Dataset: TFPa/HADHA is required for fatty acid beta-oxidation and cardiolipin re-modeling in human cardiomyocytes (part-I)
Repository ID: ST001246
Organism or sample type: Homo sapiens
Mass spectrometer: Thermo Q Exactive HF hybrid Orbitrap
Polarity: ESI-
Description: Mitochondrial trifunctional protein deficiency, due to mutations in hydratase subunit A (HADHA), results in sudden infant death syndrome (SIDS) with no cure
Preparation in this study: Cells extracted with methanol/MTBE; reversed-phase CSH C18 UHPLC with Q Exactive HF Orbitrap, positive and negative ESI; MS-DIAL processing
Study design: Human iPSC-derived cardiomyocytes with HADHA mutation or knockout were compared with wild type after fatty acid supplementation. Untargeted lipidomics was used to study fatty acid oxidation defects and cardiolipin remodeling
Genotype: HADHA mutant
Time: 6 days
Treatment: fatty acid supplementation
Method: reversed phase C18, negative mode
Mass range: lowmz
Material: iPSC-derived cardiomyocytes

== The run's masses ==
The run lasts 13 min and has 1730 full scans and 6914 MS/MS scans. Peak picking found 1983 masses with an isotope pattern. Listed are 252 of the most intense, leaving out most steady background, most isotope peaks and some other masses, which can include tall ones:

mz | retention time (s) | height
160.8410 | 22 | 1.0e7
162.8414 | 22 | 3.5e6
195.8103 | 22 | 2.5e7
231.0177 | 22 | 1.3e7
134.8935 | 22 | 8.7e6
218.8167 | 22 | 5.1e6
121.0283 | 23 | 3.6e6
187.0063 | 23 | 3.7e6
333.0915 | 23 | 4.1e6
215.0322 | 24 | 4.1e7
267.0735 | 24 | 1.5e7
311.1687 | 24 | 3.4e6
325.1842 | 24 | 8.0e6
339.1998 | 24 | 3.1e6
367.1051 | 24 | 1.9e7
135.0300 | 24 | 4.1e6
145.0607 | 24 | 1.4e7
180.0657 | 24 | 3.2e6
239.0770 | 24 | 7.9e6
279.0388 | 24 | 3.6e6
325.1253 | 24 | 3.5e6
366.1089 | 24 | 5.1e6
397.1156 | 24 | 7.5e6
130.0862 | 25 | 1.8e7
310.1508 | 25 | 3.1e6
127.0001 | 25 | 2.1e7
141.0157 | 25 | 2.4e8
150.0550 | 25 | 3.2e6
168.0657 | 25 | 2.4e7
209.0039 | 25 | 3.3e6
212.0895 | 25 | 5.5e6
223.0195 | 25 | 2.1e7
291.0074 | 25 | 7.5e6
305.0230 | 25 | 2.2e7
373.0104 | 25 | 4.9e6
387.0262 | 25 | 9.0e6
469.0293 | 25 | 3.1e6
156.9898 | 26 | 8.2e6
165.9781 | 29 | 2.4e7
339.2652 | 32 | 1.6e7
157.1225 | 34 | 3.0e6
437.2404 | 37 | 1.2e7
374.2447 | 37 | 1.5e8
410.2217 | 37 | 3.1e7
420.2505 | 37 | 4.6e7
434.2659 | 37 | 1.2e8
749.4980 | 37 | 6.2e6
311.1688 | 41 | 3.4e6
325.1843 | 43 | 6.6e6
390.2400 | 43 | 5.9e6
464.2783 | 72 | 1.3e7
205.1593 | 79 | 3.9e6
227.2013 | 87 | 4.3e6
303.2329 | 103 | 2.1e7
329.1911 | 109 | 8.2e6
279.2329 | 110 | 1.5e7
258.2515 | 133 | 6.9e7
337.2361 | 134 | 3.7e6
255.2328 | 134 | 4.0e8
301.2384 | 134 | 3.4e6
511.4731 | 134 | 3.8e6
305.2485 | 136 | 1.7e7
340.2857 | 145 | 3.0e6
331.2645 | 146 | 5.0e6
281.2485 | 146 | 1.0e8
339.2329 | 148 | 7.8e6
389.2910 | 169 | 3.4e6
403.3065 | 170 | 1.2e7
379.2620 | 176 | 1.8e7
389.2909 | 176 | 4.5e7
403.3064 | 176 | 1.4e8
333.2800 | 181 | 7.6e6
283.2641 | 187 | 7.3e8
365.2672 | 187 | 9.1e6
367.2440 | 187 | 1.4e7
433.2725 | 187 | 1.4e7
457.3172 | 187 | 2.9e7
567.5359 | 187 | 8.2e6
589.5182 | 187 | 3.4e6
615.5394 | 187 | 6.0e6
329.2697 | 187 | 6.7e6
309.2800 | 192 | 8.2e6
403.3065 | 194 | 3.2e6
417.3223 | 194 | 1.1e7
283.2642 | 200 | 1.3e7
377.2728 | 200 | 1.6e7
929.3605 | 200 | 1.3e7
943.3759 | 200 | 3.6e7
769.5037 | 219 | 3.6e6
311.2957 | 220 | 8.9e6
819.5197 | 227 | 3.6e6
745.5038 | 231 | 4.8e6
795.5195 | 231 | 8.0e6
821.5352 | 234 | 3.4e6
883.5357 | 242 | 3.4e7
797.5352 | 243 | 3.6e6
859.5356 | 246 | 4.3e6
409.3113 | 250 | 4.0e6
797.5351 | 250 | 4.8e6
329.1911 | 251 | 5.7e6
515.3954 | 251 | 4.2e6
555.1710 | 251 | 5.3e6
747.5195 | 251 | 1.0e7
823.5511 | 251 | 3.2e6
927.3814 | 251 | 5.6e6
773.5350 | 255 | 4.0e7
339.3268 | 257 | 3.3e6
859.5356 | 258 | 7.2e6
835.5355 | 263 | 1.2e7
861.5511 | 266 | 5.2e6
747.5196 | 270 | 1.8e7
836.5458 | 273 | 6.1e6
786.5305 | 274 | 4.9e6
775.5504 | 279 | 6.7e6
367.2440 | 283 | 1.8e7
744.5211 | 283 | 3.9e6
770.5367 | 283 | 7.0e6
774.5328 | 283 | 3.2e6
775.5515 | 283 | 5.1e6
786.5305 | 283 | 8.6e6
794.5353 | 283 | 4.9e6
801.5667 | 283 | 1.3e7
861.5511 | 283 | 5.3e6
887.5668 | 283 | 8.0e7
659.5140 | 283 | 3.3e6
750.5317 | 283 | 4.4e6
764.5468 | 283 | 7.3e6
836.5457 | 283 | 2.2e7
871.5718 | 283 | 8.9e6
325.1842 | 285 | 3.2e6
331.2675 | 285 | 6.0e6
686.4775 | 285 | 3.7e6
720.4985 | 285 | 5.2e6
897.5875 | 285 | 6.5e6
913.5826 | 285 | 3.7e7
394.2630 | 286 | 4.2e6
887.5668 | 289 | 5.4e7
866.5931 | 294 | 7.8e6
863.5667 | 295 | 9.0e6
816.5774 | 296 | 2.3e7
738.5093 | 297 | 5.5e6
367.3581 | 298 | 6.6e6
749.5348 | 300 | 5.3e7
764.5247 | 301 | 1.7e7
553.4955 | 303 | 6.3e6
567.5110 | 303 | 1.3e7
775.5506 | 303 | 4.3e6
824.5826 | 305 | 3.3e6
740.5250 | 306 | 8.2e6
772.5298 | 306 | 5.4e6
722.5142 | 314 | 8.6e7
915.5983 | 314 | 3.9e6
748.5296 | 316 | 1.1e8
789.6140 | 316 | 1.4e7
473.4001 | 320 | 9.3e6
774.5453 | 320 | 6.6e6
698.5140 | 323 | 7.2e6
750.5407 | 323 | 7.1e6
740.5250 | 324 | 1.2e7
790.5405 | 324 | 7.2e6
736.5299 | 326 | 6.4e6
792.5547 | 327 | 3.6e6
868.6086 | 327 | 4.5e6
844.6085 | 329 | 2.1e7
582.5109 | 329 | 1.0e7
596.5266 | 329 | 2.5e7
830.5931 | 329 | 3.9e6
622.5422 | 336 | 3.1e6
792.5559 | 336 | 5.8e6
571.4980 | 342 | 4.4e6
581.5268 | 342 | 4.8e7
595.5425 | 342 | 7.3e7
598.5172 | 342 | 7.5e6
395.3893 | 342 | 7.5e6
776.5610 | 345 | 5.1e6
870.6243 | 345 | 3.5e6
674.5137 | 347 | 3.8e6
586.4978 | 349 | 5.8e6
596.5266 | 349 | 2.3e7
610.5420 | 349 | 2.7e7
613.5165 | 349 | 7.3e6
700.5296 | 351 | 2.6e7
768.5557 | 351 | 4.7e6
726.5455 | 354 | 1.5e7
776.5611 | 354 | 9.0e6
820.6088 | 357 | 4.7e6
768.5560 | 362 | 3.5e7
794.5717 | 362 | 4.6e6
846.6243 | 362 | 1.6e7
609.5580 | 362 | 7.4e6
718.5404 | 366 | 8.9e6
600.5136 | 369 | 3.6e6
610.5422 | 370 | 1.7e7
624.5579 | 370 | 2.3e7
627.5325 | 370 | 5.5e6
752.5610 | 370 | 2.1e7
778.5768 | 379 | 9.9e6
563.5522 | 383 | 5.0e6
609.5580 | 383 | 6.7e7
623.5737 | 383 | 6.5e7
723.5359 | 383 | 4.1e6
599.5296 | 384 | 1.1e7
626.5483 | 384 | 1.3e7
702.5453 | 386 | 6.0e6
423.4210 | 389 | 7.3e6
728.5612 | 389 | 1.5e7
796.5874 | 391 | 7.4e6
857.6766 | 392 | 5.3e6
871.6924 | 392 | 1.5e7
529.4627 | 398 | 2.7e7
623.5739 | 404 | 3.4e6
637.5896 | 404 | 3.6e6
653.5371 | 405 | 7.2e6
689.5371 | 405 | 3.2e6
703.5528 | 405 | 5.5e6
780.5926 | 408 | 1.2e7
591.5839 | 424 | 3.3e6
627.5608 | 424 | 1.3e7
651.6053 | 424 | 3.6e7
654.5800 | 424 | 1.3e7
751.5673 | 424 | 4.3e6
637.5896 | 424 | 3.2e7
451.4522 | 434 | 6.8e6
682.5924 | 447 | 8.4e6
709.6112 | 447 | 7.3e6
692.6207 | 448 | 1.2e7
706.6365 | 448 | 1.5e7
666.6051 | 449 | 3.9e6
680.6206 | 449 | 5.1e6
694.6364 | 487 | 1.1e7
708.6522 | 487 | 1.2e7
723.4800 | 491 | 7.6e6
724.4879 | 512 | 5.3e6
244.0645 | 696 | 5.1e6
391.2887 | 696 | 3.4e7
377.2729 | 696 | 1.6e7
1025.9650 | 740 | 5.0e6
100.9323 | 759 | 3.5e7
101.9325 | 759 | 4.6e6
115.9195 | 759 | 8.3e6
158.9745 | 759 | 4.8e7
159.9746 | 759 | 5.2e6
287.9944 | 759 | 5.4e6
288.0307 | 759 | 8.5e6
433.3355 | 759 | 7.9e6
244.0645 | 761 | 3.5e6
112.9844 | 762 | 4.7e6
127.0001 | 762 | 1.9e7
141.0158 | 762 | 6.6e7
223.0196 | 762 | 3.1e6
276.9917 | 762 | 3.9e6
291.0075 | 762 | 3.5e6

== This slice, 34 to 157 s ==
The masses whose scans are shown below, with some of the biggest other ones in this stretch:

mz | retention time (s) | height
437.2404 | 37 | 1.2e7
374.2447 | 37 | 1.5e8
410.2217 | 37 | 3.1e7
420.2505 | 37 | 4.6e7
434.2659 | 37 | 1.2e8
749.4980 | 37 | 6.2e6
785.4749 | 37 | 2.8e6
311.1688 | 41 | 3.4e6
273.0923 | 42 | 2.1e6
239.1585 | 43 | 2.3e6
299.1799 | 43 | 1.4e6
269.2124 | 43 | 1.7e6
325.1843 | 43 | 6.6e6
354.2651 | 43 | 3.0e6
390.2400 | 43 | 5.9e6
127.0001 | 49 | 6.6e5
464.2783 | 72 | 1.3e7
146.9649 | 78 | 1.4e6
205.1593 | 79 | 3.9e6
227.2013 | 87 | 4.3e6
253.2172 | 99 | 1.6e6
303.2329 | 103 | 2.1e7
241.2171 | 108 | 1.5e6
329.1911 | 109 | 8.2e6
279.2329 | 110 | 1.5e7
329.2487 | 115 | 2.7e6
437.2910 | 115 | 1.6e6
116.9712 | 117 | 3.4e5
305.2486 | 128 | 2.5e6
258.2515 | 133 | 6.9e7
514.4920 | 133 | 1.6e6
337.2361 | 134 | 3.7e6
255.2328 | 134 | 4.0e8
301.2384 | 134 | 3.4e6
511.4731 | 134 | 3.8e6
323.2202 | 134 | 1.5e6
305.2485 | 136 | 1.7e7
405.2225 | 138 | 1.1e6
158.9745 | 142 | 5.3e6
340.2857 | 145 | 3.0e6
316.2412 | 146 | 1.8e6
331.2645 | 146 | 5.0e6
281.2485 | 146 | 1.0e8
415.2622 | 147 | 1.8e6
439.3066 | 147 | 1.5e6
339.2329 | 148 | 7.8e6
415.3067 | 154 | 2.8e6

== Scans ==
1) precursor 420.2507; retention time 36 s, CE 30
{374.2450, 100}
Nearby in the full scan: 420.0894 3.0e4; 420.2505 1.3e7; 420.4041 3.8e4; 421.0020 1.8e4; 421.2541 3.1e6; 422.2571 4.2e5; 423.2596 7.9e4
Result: Best ion formula, uncertain: C22H34N3O5-. This scan alone may not settle the call.
Annotated peaks:
  374.2450 = C21H32N3O3- (loss of CH2O2)

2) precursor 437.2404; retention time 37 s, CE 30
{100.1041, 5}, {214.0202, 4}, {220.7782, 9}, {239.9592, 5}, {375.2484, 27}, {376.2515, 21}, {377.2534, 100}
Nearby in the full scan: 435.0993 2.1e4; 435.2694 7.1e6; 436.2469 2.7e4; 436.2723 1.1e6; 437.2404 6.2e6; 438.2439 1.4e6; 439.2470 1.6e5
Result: Elutes with scan 1, and together they fit one molecule, C21H33N3O3, as [M+HCOO]- there and [M+NO3]- here. From this scan alone: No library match. Formula candidates: C20H37O10- 0.28.

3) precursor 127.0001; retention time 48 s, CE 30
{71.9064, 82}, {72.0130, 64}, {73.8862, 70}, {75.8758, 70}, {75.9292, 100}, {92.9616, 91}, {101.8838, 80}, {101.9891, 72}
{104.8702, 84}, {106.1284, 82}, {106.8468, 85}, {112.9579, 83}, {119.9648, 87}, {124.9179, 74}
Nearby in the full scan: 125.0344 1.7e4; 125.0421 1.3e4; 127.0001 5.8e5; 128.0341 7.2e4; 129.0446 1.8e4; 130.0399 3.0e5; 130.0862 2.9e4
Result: Reads as inorganic or metal-containing ion.

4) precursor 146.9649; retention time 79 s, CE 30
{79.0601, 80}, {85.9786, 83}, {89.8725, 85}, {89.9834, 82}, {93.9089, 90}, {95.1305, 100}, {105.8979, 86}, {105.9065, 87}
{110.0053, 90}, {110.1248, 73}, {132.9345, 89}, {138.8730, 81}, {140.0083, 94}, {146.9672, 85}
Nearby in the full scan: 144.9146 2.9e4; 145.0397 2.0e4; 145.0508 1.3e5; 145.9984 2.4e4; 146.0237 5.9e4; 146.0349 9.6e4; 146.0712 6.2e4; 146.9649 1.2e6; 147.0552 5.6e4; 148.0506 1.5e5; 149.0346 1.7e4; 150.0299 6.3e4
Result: Reads as inorganic or metal-containing ion.

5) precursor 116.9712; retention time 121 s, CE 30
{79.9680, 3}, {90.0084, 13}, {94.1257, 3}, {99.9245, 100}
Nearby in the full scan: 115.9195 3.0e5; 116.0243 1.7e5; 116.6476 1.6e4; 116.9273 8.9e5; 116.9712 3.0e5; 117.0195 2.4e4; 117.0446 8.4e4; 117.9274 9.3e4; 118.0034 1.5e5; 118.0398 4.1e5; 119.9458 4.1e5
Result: Reads as inorganic or metal-containing ion. The spectrum may be mixed.

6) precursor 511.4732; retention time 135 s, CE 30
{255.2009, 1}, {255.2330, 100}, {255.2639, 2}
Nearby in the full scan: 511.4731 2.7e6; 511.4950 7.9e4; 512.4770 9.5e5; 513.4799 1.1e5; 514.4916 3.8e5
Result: Best ion formula, uncertain: C32H63O4-.
Annotated peaks:
  255.2330 = C16H31O2-

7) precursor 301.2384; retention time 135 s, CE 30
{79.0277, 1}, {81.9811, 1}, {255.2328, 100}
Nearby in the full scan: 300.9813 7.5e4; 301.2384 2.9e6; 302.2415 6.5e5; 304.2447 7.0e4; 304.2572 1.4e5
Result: Best ion formula, uncertain: C17H33O4-.
Annotated peaks:
  255.2328 = C16H31O2- (loss of CH2O2)

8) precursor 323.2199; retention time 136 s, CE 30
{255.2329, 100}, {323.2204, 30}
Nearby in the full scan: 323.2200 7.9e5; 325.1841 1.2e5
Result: Appears at about the same time as scan 7, and together they fit one molecule, C16H32O2, as [M+HCOO]- there and [M-H+HCOONa]- here. That would make the ion C17H32NaO4-.
Annotated peaks:
  323.2204 = C17H32NaO4- (precursor)
  255.2329 = C16H31O2- (loss of CHNaO2)

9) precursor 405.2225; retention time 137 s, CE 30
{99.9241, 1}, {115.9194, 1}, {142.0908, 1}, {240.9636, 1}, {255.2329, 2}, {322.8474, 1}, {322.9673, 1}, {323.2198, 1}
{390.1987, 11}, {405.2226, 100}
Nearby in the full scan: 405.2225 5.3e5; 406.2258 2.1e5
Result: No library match. Formula candidates: C22H33N2O3S- 0.11.

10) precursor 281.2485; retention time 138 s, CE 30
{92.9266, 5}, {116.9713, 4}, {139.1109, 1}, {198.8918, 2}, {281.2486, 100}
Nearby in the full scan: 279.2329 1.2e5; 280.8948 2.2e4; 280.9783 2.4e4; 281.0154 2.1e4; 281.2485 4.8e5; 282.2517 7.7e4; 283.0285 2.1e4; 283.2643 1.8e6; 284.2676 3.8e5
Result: Best ion formula, uncertain: C18H33O2-.

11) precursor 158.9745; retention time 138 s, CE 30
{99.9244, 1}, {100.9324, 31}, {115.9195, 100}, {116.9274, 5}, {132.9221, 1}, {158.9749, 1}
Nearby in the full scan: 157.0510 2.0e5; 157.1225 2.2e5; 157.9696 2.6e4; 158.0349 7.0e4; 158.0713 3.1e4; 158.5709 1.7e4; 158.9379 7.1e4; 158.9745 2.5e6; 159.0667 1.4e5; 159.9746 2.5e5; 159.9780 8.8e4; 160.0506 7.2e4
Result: Reads as inorganic or metal-containing ion.

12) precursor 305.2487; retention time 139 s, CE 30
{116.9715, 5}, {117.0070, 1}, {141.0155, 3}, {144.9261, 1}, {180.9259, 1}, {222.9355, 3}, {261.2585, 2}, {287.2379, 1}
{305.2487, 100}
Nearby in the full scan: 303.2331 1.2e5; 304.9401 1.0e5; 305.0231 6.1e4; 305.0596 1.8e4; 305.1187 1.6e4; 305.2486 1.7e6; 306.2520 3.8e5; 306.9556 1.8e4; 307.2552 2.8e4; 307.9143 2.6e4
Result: Composition C20H33O2-; not identified further.

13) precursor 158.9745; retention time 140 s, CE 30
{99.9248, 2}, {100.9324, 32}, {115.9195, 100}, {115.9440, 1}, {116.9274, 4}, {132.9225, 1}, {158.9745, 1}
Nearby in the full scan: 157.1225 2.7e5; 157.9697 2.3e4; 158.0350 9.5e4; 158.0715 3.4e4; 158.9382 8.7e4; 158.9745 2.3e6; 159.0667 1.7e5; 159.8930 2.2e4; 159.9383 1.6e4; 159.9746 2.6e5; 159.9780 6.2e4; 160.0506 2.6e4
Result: Reads as inorganic or metal-containing ion.

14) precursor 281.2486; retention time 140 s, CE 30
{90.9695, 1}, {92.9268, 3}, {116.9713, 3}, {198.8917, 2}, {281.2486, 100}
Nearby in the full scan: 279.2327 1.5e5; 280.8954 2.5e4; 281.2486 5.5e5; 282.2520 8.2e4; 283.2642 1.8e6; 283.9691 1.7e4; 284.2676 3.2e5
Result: Best ion formula, uncertain: C18H33O2-.

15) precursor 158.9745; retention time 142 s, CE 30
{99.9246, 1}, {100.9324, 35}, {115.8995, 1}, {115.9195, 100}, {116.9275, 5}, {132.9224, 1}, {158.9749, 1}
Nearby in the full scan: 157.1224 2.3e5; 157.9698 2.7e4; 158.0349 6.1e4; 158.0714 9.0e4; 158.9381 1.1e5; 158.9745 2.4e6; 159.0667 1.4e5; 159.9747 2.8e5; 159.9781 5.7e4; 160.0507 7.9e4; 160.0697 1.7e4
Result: Reads as inorganic or metal-containing ion.

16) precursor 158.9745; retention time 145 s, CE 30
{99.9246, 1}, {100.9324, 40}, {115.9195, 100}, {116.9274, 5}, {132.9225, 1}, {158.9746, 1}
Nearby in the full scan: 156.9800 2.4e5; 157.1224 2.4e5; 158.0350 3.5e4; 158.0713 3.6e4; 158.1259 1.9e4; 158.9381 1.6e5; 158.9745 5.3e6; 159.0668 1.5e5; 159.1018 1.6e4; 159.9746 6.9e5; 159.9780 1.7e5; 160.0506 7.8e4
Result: Reads as inorganic or metal-containing ion.

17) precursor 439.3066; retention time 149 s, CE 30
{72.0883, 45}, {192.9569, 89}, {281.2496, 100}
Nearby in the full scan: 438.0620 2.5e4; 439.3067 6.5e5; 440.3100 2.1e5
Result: Composition C25H43O6-; not identified further. This scan alone may not settle the call.

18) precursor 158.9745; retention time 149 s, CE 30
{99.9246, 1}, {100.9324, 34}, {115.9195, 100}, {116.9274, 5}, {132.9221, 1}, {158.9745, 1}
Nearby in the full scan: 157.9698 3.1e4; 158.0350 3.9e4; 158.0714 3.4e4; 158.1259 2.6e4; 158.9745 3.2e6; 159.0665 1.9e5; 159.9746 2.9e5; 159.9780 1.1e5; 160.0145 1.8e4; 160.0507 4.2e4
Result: Reads as inorganic or metal-containing ion.

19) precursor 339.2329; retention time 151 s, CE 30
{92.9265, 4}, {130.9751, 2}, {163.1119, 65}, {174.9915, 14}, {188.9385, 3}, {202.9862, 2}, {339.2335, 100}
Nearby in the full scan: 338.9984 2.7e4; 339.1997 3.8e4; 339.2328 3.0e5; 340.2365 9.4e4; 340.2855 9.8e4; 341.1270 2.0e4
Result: [M-H]- of C23H32O2; a weak lead is 2,2`-Methylenebis(6-tert-butyl-p-cresol), Cc1cc(Cc2cc(C)cc(C(C)(C)C)c2O)c(O)c(C(C)(C)C)c1 or something close to it. Likely class: Benzene and substituted derivatives. This scan alone may not settle the call.
Ranked candidates for C23H32O2 [M-H]-:
  2,2`-Methylenebis(6-tert-butyl-p-cresol), Cc1cc(Cc2cc(C)cc(C(C)(C)C)c2O)c(O)c(C(C)(C)C)c1: 37%
  other: 63%
Annotated peaks:
  339.2335 = C23H31O2- (precursor)
  163.1119 = C11H15O-

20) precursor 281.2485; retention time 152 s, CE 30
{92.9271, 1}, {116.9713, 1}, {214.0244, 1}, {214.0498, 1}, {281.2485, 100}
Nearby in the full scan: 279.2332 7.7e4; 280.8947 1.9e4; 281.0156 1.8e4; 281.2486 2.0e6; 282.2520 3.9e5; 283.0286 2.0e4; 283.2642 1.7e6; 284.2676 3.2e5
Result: Reads as inorganic or metal-containing ion. This scan alone may not settle the call.

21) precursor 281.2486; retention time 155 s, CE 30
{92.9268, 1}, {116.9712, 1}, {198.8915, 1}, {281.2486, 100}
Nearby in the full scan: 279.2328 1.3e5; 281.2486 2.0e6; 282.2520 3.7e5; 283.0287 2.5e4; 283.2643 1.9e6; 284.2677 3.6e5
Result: Best ion formula, uncertain: C18H33O2-.

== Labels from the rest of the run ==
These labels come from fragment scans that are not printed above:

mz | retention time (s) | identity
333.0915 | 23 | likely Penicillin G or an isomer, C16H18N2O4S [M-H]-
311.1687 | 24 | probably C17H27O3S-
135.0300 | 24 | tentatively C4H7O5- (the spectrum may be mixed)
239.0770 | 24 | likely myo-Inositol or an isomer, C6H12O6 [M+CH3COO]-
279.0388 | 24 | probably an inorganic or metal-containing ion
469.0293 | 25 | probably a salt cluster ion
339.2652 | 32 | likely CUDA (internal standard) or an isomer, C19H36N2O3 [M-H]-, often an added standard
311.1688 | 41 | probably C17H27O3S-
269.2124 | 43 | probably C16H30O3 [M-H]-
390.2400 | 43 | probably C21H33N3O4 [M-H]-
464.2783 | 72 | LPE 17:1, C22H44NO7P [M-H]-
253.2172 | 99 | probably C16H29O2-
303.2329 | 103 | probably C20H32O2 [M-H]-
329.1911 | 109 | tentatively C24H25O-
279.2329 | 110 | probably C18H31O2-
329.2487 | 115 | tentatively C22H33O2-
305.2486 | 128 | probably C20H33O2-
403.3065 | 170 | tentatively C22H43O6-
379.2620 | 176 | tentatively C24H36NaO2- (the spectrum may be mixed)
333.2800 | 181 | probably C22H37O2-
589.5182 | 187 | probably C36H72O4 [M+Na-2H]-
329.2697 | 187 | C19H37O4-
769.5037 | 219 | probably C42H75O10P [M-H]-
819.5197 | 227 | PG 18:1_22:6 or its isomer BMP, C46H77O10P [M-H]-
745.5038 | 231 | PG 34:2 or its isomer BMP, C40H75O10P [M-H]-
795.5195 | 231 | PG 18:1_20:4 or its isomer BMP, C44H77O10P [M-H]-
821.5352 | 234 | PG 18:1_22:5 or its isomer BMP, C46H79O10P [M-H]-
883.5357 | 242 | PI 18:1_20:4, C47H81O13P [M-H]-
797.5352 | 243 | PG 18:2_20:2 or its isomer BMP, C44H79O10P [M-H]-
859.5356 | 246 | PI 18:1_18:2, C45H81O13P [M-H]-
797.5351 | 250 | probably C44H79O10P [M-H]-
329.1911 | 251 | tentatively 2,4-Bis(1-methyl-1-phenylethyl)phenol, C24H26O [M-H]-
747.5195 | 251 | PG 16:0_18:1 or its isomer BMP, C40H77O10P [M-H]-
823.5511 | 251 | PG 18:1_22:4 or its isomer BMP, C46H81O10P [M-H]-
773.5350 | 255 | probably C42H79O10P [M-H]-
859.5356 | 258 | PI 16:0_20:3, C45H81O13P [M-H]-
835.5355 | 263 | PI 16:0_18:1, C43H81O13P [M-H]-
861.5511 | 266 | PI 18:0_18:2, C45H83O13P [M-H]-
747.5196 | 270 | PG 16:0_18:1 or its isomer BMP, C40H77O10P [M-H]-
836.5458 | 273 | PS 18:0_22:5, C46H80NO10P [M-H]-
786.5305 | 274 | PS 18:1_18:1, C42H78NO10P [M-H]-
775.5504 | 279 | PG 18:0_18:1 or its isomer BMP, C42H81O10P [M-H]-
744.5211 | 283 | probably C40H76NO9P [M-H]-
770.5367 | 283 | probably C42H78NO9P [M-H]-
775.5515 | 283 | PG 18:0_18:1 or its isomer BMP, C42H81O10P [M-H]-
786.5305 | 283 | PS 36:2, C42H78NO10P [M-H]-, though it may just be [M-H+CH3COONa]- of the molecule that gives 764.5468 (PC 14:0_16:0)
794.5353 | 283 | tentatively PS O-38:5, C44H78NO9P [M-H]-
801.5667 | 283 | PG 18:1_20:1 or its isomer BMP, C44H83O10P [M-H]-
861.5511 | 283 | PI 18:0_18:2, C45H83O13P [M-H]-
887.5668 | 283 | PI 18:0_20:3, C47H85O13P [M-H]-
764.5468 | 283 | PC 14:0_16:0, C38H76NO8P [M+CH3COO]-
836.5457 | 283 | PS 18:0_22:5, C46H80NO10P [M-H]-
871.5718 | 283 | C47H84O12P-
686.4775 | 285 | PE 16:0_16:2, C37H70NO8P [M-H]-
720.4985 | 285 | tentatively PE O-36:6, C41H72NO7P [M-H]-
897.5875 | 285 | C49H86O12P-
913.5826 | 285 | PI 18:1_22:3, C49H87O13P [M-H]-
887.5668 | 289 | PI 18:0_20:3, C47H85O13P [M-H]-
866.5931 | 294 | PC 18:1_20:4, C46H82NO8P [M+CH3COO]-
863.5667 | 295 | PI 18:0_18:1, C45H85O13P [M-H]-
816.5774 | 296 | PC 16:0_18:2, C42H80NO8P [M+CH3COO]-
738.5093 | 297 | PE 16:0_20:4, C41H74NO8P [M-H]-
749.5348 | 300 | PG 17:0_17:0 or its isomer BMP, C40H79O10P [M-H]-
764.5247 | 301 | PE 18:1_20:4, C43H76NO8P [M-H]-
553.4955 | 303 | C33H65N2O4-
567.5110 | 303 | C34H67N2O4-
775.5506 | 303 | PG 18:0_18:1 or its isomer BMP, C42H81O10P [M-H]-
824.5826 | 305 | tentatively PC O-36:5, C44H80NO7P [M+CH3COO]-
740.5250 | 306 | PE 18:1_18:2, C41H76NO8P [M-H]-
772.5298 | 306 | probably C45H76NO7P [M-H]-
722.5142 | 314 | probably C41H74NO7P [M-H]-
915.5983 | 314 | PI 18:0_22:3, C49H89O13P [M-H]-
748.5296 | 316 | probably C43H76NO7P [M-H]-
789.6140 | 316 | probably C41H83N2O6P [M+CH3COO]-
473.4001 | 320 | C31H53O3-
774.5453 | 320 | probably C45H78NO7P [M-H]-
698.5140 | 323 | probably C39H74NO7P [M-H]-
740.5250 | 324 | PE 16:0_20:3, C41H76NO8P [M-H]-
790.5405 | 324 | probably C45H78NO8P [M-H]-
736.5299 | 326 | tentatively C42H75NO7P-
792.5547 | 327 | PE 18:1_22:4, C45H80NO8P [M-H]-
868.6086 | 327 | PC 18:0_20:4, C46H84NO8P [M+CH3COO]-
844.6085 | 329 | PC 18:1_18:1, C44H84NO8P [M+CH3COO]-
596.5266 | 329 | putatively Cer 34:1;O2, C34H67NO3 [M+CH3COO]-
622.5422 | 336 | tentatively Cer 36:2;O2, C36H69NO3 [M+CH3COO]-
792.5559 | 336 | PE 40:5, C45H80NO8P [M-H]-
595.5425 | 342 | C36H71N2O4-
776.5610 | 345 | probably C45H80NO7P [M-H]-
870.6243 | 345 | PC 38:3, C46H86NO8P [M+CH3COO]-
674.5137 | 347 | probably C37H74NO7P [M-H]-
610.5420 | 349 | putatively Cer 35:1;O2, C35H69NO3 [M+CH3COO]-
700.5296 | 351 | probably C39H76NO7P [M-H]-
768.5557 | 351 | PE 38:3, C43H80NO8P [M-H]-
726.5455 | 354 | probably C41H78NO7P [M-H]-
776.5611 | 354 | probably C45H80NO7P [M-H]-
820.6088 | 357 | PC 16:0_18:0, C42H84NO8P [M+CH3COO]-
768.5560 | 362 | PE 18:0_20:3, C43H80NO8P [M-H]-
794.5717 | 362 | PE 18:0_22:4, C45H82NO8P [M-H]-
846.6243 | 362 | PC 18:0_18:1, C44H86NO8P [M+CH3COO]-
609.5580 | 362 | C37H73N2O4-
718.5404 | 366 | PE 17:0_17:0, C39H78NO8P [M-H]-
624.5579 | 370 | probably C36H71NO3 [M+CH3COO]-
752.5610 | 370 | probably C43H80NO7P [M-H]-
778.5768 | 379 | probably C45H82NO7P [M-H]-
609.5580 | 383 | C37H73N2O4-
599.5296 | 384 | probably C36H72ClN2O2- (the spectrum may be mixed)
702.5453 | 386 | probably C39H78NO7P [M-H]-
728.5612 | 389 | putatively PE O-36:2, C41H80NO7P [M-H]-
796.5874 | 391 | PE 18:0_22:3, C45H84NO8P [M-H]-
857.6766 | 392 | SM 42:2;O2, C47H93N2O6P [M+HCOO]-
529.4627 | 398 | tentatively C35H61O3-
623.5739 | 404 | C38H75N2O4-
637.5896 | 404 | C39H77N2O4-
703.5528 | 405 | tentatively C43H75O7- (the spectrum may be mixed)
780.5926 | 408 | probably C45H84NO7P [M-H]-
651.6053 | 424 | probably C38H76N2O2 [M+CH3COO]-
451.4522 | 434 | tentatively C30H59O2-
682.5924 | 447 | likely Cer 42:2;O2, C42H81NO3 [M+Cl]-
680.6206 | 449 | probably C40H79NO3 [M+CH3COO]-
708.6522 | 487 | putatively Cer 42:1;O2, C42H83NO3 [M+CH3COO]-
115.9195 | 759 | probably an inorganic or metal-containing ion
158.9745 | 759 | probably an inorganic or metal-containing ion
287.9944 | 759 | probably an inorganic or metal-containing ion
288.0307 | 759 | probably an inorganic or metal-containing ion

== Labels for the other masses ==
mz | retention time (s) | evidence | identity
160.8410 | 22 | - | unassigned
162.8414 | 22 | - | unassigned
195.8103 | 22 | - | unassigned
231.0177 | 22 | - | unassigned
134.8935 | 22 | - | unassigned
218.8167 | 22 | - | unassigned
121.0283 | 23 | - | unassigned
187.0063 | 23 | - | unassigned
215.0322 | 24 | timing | probably [M+Cl]- of the molecule that gives 239.0770 (likely myo-Inositol or an isomer)
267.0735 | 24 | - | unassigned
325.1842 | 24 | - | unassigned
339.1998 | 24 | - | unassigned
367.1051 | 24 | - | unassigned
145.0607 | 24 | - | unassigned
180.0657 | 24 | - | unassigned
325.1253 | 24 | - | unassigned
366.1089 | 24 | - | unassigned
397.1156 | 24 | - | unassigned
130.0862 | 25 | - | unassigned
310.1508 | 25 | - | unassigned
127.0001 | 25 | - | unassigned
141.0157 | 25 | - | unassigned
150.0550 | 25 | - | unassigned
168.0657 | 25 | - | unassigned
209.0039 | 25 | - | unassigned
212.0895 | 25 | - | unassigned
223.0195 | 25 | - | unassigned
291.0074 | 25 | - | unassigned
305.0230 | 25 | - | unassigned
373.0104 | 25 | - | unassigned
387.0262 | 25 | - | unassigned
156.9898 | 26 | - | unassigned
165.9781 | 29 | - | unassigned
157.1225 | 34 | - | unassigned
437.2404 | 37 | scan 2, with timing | probably [M+NO3]- of the molecule that gives 420.2505 (tentatively C21H33N3O3)
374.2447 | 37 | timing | probably [M-H]- of the molecule that gives 420.2505 (tentatively C21H33N3O3)
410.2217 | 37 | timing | probably [M+Cl]- of the molecule that gives 420.2505 (tentatively C21H33N3O3)
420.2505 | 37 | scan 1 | tentatively C22H34N3O5-, which with 374.2447, 434.2659, 410.2217, 437.2404 and 749.4980 fits [M+HCOO]- of C21H33N3O3
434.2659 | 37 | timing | probably [M+CH3COO]- of the molecule that gives 420.2505 (tentatively C21H33N3O3)
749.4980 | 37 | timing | probably [2M-H]- of the molecule that gives 420.2505 (tentatively C21H33N3O3)
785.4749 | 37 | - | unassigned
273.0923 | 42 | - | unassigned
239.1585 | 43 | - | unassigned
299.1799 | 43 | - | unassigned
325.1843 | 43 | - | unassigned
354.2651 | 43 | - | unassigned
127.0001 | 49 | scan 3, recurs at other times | probably an inorganic or metal-containing ion (perhaps background, or a peak's tail)
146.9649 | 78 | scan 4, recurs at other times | probably an inorganic or metal-containing ion (perhaps background, or a peak's tail)
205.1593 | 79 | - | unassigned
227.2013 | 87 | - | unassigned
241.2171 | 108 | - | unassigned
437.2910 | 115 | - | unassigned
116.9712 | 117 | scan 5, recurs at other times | probably an inorganic or metal-containing ion (perhaps background, or a peak's tail)
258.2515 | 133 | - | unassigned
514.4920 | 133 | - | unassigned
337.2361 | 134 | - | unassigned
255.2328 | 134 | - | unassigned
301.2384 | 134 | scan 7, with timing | probably [M-H]- of the molecule that gives 323.2202 (C17H34O4)
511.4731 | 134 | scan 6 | tentatively C32H63O4-
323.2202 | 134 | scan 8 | probably C17H34O4 [M+Na-2H]-
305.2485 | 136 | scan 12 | probably C20H33O2-
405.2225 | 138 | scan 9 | unassigned
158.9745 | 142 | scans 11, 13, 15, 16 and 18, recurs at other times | probably an inorganic or metal-containing ion (perhaps background, or a peak's tail)
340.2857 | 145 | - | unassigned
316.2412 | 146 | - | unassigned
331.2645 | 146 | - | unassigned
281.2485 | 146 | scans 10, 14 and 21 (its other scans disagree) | tentatively C18H33O2-
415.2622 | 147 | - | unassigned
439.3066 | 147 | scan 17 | probably C25H43O6-
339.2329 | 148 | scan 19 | tentatively 2,2`-Methylenebis(6-tert-butyl-p-cresol) or an isomer, C23H32O2 [M-H]-, usually a lab contaminant
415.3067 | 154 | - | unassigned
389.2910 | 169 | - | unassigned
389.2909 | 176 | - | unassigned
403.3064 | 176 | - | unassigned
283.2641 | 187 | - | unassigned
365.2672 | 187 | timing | probably [M-H+CH3COONa]- of the molecule that gives 329.2697 (C18H36O2)
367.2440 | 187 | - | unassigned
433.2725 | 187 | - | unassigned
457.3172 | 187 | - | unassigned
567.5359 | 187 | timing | probably [M-H]- of the molecule that gives 589.5182 (C36H72O4)
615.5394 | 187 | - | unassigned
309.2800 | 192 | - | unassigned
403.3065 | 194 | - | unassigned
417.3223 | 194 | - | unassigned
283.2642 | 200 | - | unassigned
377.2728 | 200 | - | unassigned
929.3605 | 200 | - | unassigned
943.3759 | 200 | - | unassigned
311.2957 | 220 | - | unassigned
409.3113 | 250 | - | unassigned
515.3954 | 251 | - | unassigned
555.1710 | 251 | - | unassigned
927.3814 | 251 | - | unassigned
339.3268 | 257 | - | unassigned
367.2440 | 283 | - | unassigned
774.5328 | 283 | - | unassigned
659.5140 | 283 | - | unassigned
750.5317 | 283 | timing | probably [M+HCOO]- of the molecule that gives 764.5468 (PC 14:0_16:0)
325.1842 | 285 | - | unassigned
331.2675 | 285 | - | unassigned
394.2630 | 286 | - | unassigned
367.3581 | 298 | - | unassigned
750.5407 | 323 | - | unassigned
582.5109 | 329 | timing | probably [M+HCOO]- of the molecule that gives 596.5266 (putatively Cer 34:1;O2)
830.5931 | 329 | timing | probably [M+HCOO]- of the molecule that gives 844.6085 (PC 18:1_18:1)
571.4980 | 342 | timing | probably [M+Cl]- of the molecule that gives 595.5425 (C34H68N2O2)
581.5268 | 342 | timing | probably [M+HCOO]- of the molecule that gives 595.5425 (C34H68N2O2)
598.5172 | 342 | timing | probably [M+NO3]- of the molecule that gives 595.5425 (C34H68N2O2)
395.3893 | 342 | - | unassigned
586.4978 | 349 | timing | probably [M+Cl]- of the molecule that gives 610.5420 (putatively Cer 35:1;O2)
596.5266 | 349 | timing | probably [M+HCOO]- of the molecule that gives 610.5420 (putatively Cer 35:1;O2)
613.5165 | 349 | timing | probably [M+NO3]- of the molecule that gives 610.5420 (putatively Cer 35:1;O2)
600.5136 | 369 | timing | probably [M+Cl]- of the molecule that gives 624.5579 (C36H71NO3)
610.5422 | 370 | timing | probably [M+HCOO]- of the molecule that gives 624.5579 (C36H71NO3)
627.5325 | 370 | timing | probably [M+NO3]- of the molecule that gives 624.5579 (C36H71NO3)
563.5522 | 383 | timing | probably [M-H]- of the molecule that gives 609.5580 (C36H72N2O2)
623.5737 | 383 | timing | probably [M+CH3COO]- of the molecule that gives 609.5580 (C36H72N2O2)
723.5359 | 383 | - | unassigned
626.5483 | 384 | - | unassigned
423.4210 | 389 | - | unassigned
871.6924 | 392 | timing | probably [M+CH3COO]- of the molecule that gives 857.6766 (SM 42:2;O2)
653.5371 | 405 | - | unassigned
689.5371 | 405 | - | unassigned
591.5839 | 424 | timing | probably [M-H]- of the molecule that gives 651.6053 (C38H76N2O2)
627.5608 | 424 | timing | probably [M+Cl]- of the molecule that gives 651.6053 (C38H76N2O2)
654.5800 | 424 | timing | probably [M+NO3]- of the molecule that gives 651.6053 (C38H76N2O2)
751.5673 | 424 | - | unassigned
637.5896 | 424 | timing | probably [M+HCOO]- of the molecule that gives 651.6053 (C38H76N2O2)
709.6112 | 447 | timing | probably [M+NO3]- of the molecule that gives 682.5924 (likely Cer 42:2;O2)
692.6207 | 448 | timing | probably [M+HCOO]- of the molecule that gives 682.5924 (likely Cer 42:2;O2)
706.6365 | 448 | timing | probably [M+CH3COO]- of the molecule that gives 682.5924 (likely Cer 42:2;O2)
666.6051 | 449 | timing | probably [M+HCOO]- of the molecule that gives 680.6206 (C40H79NO3)
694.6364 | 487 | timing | probably [M+HCOO]- of the molecule that gives 708.6522 (putatively Cer 42:1;O2)
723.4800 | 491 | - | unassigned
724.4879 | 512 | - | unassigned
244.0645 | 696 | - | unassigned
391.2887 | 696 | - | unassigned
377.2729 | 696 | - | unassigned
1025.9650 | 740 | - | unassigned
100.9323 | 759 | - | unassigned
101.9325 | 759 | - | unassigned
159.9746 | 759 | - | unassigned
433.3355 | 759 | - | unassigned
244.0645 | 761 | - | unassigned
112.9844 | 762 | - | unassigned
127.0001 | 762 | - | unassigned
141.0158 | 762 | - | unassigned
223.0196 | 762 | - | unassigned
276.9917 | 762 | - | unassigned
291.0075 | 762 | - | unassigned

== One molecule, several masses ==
- At 24 s, 2 masses probably come from one molecule, likely myo-Inositol or an isomer (C6H12O6): 239.0770 [M+CH3COO]- and 215.0322 [M+Cl]-.
- At 37 s, 6 masses probably come from one molecule, C21H33N3O3: 420.2505 [M+HCOO]-, 374.2447 [M-H]-, 434.2659 [M+CH3COO]-, 410.2217 [M+Cl]-, 437.2404 [M+NO3]- and 749.4980 [2M-H]-.
- At 134 s, 2 masses probably come from one molecule, C17H34O4: 323.2202 [M+Na-2H]- and 301.2384 [M-H]-.
- At 187 s, 2 masses probably come from one molecule, C36H72O4: 589.5182 [M+Na-2H]- and 567.5359 [M-H]-.
- At 187 s, 2 masses probably come from one molecule, C18H36O2: 329.2697 [M+HCOO]- and 365.2672 [M-H+CH3COONa]-.
- At 283 s, 2 masses probably come from one molecule, PC 14:0_16:0 (C38H76NO8P): 764.5468 [M+CH3COO]- and 750.5317 [M+HCOO]-.
- At 329 s, 2 masses probably come from one molecule, PC 18:1_18:1 (C44H84NO8P): 844.6085 [M+CH3COO]- and 830.5931 [M+HCOO]-.
- At 329 s, 2 masses probably come from one molecule, putatively Cer 34:1;O2 (C34H67NO3): 596.5266 [M+CH3COO]- and 582.5109 [M+HCOO]-.
- At 342 s, 4 masses probably come from one molecule, C34H68N2O2: 595.5425 [M+CH3COO]-, 581.5268 [M+HCOO]-, 571.4980 [M+Cl]- and 598.5172 [M+NO3]-.
- At 349 s, 4 masses probably come from one molecule, putatively Cer 35:1;O2 (C35H69NO3): 610.5420 [M+CH3COO]-, 596.5266 [M+HCOO]-, 586.4978 [M+Cl]- and 613.5165 [M+NO3]-.
- At 370 s, 4 masses probably come from one molecule, C36H71NO3: 624.5579 [M+CH3COO]-, 610.5422 [M+HCOO]-, 600.5136 [M+Cl]- and 627.5325 [M+NO3]-.
- At 383 s, 3 masses probably come from one molecule, C36H72N2O2: 609.5580 [M+HCOO]-, 563.5522 [M-H]- and 623.5737 [M+CH3COO]-.
- At 392 s, 2 masses probably come from one molecule, SM 42:2;O2 (C47H93N2O6P): 857.6766 [M+HCOO]- and 871.6924 [M+CH3COO]-.
- At 424 s, 5 masses probably come from one molecule, C38H76N2O2: 651.6053 [M+CH3COO]-, 591.5839 [M-H]-, 637.5896 [M+HCOO]-, 627.5608 [M+Cl]- and 654.5800 [M+NO3]-.
- At 447 s, 4 masses probably come from one molecule, likely Cer 42:2;O2 (C42H81NO3): 682.5924 [M+Cl]-, 692.6207 [M+HCOO]-, 706.6365 [M+CH3COO]- and 709.6112 [M+NO3]-.
- At 449 s, 2 masses probably come from one molecule, C40H79NO3: 680.6206 [M+CH3COO]- and 666.6051 [M+HCOO]-.
- At 487 s, 2 masses probably come from one molecule, putatively Cer 42:1;O2 (C42H83NO3): 708.6522 [M+CH3COO]- and 694.6364 [M+HCOO]-.